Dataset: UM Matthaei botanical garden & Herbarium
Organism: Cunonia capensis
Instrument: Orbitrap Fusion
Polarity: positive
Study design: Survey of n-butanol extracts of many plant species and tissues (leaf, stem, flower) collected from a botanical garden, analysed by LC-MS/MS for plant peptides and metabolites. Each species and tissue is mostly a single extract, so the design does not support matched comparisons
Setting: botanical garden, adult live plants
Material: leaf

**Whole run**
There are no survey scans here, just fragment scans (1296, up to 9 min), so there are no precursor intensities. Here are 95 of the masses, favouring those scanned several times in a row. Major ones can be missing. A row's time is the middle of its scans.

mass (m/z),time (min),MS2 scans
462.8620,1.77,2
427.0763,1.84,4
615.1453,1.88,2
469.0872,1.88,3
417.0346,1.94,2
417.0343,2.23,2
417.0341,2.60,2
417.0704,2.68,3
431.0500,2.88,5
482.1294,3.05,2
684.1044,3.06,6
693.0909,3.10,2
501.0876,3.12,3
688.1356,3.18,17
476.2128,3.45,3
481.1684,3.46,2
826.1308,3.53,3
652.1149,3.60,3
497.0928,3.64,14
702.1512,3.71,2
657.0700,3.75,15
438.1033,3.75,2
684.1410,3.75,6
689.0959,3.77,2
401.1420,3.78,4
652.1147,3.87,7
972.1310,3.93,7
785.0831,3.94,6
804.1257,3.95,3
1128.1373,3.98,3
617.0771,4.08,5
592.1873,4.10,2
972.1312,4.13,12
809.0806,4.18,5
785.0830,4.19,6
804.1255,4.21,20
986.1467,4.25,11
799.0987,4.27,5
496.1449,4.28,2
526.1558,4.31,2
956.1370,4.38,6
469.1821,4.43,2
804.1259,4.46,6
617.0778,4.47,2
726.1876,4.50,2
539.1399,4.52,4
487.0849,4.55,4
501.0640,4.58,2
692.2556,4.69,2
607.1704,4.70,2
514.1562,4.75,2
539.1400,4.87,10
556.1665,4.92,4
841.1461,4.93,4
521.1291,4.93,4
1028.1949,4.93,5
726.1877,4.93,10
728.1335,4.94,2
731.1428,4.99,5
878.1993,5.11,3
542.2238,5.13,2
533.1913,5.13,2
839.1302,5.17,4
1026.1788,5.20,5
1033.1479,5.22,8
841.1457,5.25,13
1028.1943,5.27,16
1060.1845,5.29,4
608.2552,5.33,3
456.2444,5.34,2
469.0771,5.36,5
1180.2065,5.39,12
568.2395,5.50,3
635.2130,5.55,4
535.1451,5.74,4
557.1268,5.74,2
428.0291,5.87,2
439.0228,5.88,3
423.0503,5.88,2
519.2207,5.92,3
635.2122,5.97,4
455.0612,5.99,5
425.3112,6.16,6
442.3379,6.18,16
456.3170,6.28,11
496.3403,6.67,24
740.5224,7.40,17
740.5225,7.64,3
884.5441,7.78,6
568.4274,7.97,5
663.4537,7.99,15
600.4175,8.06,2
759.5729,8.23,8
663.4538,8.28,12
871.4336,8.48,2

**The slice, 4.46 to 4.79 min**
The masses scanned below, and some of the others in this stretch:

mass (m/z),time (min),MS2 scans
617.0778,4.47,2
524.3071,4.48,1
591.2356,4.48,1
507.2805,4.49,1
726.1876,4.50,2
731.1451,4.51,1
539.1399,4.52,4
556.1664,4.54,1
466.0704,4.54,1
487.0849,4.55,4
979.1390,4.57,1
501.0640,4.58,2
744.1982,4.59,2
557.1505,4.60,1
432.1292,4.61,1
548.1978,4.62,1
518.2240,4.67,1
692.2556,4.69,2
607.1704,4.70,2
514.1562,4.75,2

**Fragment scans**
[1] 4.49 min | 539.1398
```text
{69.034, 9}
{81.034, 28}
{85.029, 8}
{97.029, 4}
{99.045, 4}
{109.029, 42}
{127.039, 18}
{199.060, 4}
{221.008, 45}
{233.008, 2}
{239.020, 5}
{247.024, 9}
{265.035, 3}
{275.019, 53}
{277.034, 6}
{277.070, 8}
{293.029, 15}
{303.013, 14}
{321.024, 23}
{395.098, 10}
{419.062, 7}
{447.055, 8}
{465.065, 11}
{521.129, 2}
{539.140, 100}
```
Tentative composition C24H27O14+. This scan alone may not settle the call.
Assigned peaks:
69.034 C4H5O+
81.034 C5H5O+
85.029 C4H5O2+
97.029 C5H5O2+
99.045 C5H7O2+
109.029 C6H5O2+
199.060 C9H11O5+
239.020 C10H7O7+
247.024 C12H7O6+
265.035 C12H9O7+
275.019 C13H7O7+
277.034 C13H9O7+
277.070 C14H13O6+
293.029 C13H9O8+
321.024 C14H9O9+
395.098 C18H19O10+ (loss of C6H8O4)
419.062 C19H15O11+ (loss of C5H12O3)
465.065 C20H17O13+ (loss of C4H10O)
521.129 C24H25O13+ (loss of H2O)
539.140 C24H27O14+ precursor

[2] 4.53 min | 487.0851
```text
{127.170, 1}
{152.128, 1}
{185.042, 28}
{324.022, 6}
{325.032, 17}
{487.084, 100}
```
[M+Na]+ of C21H20O12; a weak lead is Hyperoside, O=c1c(OC2OC(CO)C(O)C(O)C2O)c(-c2ccc(O)c(O)c2)oc2cc(O)cc(O)c12 or something close to it. Class: Flavonoids.
Assigned peaks:
185.042 C6H10NaO5+
325.032 C15H10NaO7+ (loss of C6H10O5)
487.084 C21H20NaO12+ precursor

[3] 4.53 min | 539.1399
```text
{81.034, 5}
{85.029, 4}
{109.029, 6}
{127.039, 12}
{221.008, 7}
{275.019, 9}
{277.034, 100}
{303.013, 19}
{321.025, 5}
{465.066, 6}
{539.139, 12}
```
Tentative composition C24H27O14+. This scan alone may not settle the call.
Assigned peaks:
81.034 C5H5O+
85.029 C4H5O2+
109.029 C6H5O2+
275.019 C13H7O7+
277.034 C13H9O7+
321.025 C14H9O9+
465.066 C20H17O13+ (loss of C4H10O)
539.139 C24H27O14+ precursor

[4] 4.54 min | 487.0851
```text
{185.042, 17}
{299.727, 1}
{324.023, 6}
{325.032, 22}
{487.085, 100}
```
[M+Na]+ of C21H20O12; a weak lead is Hyperoside, O=c1c(OC2OC(CO)C(O)C(O)C2O)c(-c2ccc(O)c(O)c2)oc2cc(O)cc(O)c12 or something close to it. Class: Flavonoids.
Assigned peaks:
185.042 C6H10NaO5+
325.032 C15H10NaO7+ (loss of C6H10O5)
487.085 C21H20NaO12+ precursor

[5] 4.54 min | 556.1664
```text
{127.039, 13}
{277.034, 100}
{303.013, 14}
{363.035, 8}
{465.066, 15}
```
Likely formula C24H26O14 ([M+NH4]+, ion C24H30NO14+). This scan alone may not settle the call.
Assigned peaks:
277.034 C13H9O7+
363.035 C16H11O10+ (loss of C8H19NO4)

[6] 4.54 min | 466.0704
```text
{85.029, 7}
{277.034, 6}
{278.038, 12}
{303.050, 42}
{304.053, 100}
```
Tentative composition C20H17O13+. What was isolated is the M+1 isotope of that ion.

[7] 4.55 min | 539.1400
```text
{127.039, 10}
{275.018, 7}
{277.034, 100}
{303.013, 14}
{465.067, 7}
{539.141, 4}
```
Comes out with scan 5, and the two masses fit one molecule, C24H26O14, as [M+NH4]+ there and [M+H]+ here. That would make the ion C24H27O14+.
Assigned peaks:
275.018 C13H7O7+
277.034 C13H9O7+
465.067 C20H17O13+ (loss of C4H10O)
539.141 C24H27O14+ precursor

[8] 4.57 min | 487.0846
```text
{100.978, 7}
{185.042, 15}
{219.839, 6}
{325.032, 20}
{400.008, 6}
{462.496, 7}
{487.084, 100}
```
[M+Na]+ of C21H20O12; a weak lead is Hyperoside, O=c1c(OC2OC(CO)C(O)C(O)C2O)c(-c2ccc(O)c(O)c2)oc2cc(O)cc(O)c12 or something close to it. Class: Flavonoids.
Assigned peaks:
185.042 C6H10NaO5+
325.032 C15H10NaO7+ (loss of C6H10O5)
487.084 C21H20NaO12+ precursor
Candidates for C21H20O12 [M+Na]+, with the chance of each:
0.35 Hyperoside, O=c1c(OC2OC(CO)C(O)C(O)C2O)c(-c2ccc(O)c(O)c2)oc2cc(O)cc(O)c12
0.05 Isoquercitroside, O=c1c(OC2OC(C(O)CO)C(O)C2O)c(-c2ccc(O)c(O)c2)oc2cc(O)cc(O)c12
0.04 O=c1c(OC2OC(O)C(O)C(O)C2CO)c(-c2ccc(O)c(O)c2)oc2cc(O)cc(O)c12
0.56 other

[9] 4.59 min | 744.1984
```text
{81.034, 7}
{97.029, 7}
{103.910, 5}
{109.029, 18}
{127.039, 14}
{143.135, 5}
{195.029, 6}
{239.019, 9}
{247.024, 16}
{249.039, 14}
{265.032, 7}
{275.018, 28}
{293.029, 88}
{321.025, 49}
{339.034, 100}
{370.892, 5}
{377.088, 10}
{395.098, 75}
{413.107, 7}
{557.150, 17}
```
Tentative composition C31H38NO20+.
Assigned peaks:
81.034 C5H5O+
97.029 C5H5O2+
109.029 C6H5O2+
195.029 C9H7O5+
239.019 C10H7O7+
247.024 C12H7O6+
249.039 C12H9O6+
275.018 C13H7O7+
293.029 C13H9O8+
321.025 C14H9O9+
339.034 C14H11O10+
377.088 C18H17O9+
395.098 C18H19O10+
413.107 C18H21O11+
557.150 C24H29O15+ (loss of C7H9NO5)

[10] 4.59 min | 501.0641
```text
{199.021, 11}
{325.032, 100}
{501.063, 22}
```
Composition C21H18NaO13+; not identified further.
Assigned peaks:
199.021 C6H8NaO6+
325.032 C15H10NaO7+ (loss of C6H8O6)
501.063 C21H18NaO13+ precursor
Candidates for C21H18O13 [M+Na]+, with the chance of each:
0.14 O=C(O)C1OC(Oc2cc(O)cc3oc(-c4ccc(O)c(O)c4)c(O)c(=O)c23)C(O)C(O)C1O
0.06 O=C(O)C1OC(Oc2c(O)cc(O)c3c(=O)c(O)c(-c4ccc(O)cc4)oc23)C(O)C(O)C1O
0.80 other

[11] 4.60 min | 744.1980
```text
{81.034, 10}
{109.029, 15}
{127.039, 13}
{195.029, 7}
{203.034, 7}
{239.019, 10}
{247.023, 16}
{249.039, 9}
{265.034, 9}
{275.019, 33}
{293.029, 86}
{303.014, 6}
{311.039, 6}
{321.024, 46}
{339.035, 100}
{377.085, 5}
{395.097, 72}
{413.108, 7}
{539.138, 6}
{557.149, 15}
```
Tentative composition C31H38NO20+.
Assigned peaks:
81.034 C5H5O+
109.029 C6H5O2+
195.029 C9H7O5+
203.034 C11H7O4+
239.019 C10H7O7+
247.023 C12H7O6+
249.039 C12H9O6+
265.034 C12H9O7+
275.019 C13H7O7+
293.029 C13H9O8+
311.039 C13H11O9+
321.024 C14H9O9+
339.035 C14H11O10+
377.085 C18H17O9+
395.097 C18H19O10+
413.108 C18H21O11+
539.138 C24H27O14+
557.149 C24H29O15+ (loss of C7H9NO5)

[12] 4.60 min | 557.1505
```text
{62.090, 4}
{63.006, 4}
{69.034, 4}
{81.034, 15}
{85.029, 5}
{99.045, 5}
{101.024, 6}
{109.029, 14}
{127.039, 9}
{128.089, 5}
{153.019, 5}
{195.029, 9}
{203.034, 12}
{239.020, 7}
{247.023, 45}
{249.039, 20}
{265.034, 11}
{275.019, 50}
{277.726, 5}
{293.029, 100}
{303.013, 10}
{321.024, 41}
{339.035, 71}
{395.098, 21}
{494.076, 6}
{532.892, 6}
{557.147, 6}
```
Tentative composition C24H29O15+.
Assigned peaks:
69.034 C4H5O+
81.034 C5H5O+
85.029 C4H5O2+
99.045 C5H7O2+
101.024 C4H5O3+
109.029 C6H5O2+
153.019 C7H5O4+
195.029 C9H7O5+
203.034 C11H7O4+
247.023 C12H7O6+
249.039 C12H9O6+
265.034 C12H9O7+
275.019 C13H7O7+
293.029 C13H9O8+
321.024 C14H9O9+
339.035 C14H11O10+
395.098 C18H19O10+ (loss of C6H10O5)
557.147 C24H29O15+ precursor

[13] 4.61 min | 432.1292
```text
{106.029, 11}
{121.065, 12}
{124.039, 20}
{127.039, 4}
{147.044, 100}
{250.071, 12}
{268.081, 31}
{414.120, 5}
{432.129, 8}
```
Likely formula C21H21NO9 ([M+H]+, ion C21H22NO9+).
Assigned peaks:
106.029 C6H4NO+
121.065 C8H9O+
124.039 C6H6NO2+
147.044 C9H7O2+
250.071 C12H12NO5+ (loss of C9H10O4)
268.081 C12H14NO6+ (loss of C9H8O3)
414.120 C21H20NO8+ (loss of H2O)
432.129 C21H22NO9+ precursor
Candidates for C21H21NO9 [M+H]+, with the chance of each:
0.15 O=C(C=Cc1ccc(O)cc1)OC1OC(COC(=O)c2cccnc2)C(O)C(O)C1O (in silico)
0.04 O=C(C=Cc1ccc(O)cc1)OCC1OC(OC(=O)c2cccnc2)C(O)C(O)C1O (in silico)
0.81 other

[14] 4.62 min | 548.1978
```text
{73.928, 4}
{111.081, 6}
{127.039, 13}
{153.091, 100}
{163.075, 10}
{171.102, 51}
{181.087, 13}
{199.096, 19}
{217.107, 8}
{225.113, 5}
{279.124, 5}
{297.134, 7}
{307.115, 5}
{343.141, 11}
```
Tentative composition C23H34NO14+.
Assigned peaks:
111.081 C7H11O+
153.091 C9H13O2+
163.075 C10H11O2+
171.102 C9H15O3+
181.087 C10H13O3+
199.096 C10H15O4+
217.107 C10H17O5+
225.113 C12H17O4+
279.124 C15H19O5+
297.134 C15H21O6+
343.141 C16H23O8+

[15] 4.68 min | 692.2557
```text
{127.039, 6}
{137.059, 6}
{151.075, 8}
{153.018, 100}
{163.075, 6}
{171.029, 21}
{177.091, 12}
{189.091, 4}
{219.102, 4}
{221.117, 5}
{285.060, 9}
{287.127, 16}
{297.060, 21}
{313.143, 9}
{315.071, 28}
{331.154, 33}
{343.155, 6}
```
Likely formula C33H38O15 ([M+NH4]+, ion C33H42NO15+). Class: 2-arylbenzofuran flavonoids.
Assigned peaks:
137.059 C8H9O2+
151.075 C9H11O2+
153.018 C7H5O4+
163.075 C10H11O2+
171.029 C7H7O5+
177.091 C11H13O2+
189.091 C12H13O2+
219.102 C13H15O3+
221.117 C13H17O3+
285.060 C12H13O8+
287.127 C17H19O4+
297.060 C13H13O8+
313.143 C19H21O4+
315.071 C13H15O9+
331.154 C19H23O5+
343.155 C20H23O5+

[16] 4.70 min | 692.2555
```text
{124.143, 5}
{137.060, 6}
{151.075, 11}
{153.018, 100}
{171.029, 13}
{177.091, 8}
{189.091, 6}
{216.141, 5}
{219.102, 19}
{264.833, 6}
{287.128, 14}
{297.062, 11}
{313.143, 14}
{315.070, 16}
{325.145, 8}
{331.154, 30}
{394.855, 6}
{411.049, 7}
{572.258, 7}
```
Likely formula C33H38O15 ([M+NH4]+, ion C33H42NO15+).
Assigned peaks:
137.060 C8H9O2+
151.075 C9H11O2+
153.018 C7H5O4+
171.029 C7H7O5+
177.091 C11H13O2+
189.091 C12H13O2+
219.102 C13H15O3+
287.128 C17H19O4+
297.062 C13H13O8+
313.143 C19H21O4+
315.070 C13H15O9+
325.145 C20H21O4+
331.154 C19H23O5+

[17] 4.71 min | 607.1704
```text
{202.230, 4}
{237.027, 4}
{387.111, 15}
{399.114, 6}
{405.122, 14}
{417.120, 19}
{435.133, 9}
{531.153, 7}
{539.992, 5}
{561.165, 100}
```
Candidate ion formulas, none certain: C34H27N2O9+ 0.36. Precursor loses CH2O2 to 561.165.

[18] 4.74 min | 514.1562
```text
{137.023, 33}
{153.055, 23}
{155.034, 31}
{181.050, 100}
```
Likely formula C22H24O13 ([M+NH4]+, ion C22H28NO13+).
Assigned peaks:
137.023 C7H5O3+
153.055 C8H9O3+
155.034 C7H7O4+
181.050 C9H9O4+

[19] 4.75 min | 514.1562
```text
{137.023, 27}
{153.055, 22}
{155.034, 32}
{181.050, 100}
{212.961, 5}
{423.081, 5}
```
Likely formula C22H24O13 ([M+NH4]+, ion C22H28NO13+).
Assigned peaks:
137.023 C7H5O3+
153.055 C8H9O3+
155.034 C7H7O4+
181.050 C9H9O4+

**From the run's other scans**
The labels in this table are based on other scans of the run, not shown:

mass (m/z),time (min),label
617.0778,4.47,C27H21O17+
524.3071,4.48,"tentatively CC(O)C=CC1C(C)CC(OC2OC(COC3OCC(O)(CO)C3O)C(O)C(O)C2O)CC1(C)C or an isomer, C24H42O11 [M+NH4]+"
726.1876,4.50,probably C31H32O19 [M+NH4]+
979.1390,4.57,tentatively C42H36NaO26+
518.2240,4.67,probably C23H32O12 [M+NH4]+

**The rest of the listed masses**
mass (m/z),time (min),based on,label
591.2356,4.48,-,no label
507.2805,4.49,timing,probably [M+H]+ of the molecule that gives 524.3071 (C24H42O11)
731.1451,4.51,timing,probably [M+Na]+ of the molecule that gives 726.1876 (C31H32O19)
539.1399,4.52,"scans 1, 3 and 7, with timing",probably [M+H]+ of the molecule that gives 556.1664 (C24H26O14)
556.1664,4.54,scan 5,probably C24H26O14 [M+NH4]+
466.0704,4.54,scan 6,perhaps an isotope peak of C20H17O13+
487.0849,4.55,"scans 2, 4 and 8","tentatively Hyperoside or an isomer, C21H20O12 [M+Na]+"
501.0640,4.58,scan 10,C21H18NaO13+
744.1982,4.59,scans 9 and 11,tentatively C31H38NO20+
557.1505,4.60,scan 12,tentatively C24H29O15+
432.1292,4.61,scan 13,probably C21H21NO9 [M+H]+
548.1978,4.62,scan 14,tentatively C23H34NO14+
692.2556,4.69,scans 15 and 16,probably C33H38O15 [M+NH4]+
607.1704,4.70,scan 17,no label
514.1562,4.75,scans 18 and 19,probably C22H24O13 [M+NH4]+

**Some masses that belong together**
- At 4.48 min, 2 masses probably come from one molecule, tentatively CC(O)C=CC1C(C)CC(OC2OC(COC3OCC(O)(CO)C3O)C(O)C(O)C2O)CC1(C)C or an isomer (C24H42O11): 524.3071 [M+NH4]+ and 507.2805 [M+H]+.
- At 4.50 min, 2 masses probably come from one molecule, C31H32O19: 726.1876 [M+NH4]+ and 731.1451 [M+Na]+.
- At 4.54 min, 2 masses probably come from one molecule, C24H26O14: 556.1664 [M+NH4]+ and 539.1399 [M+H]+.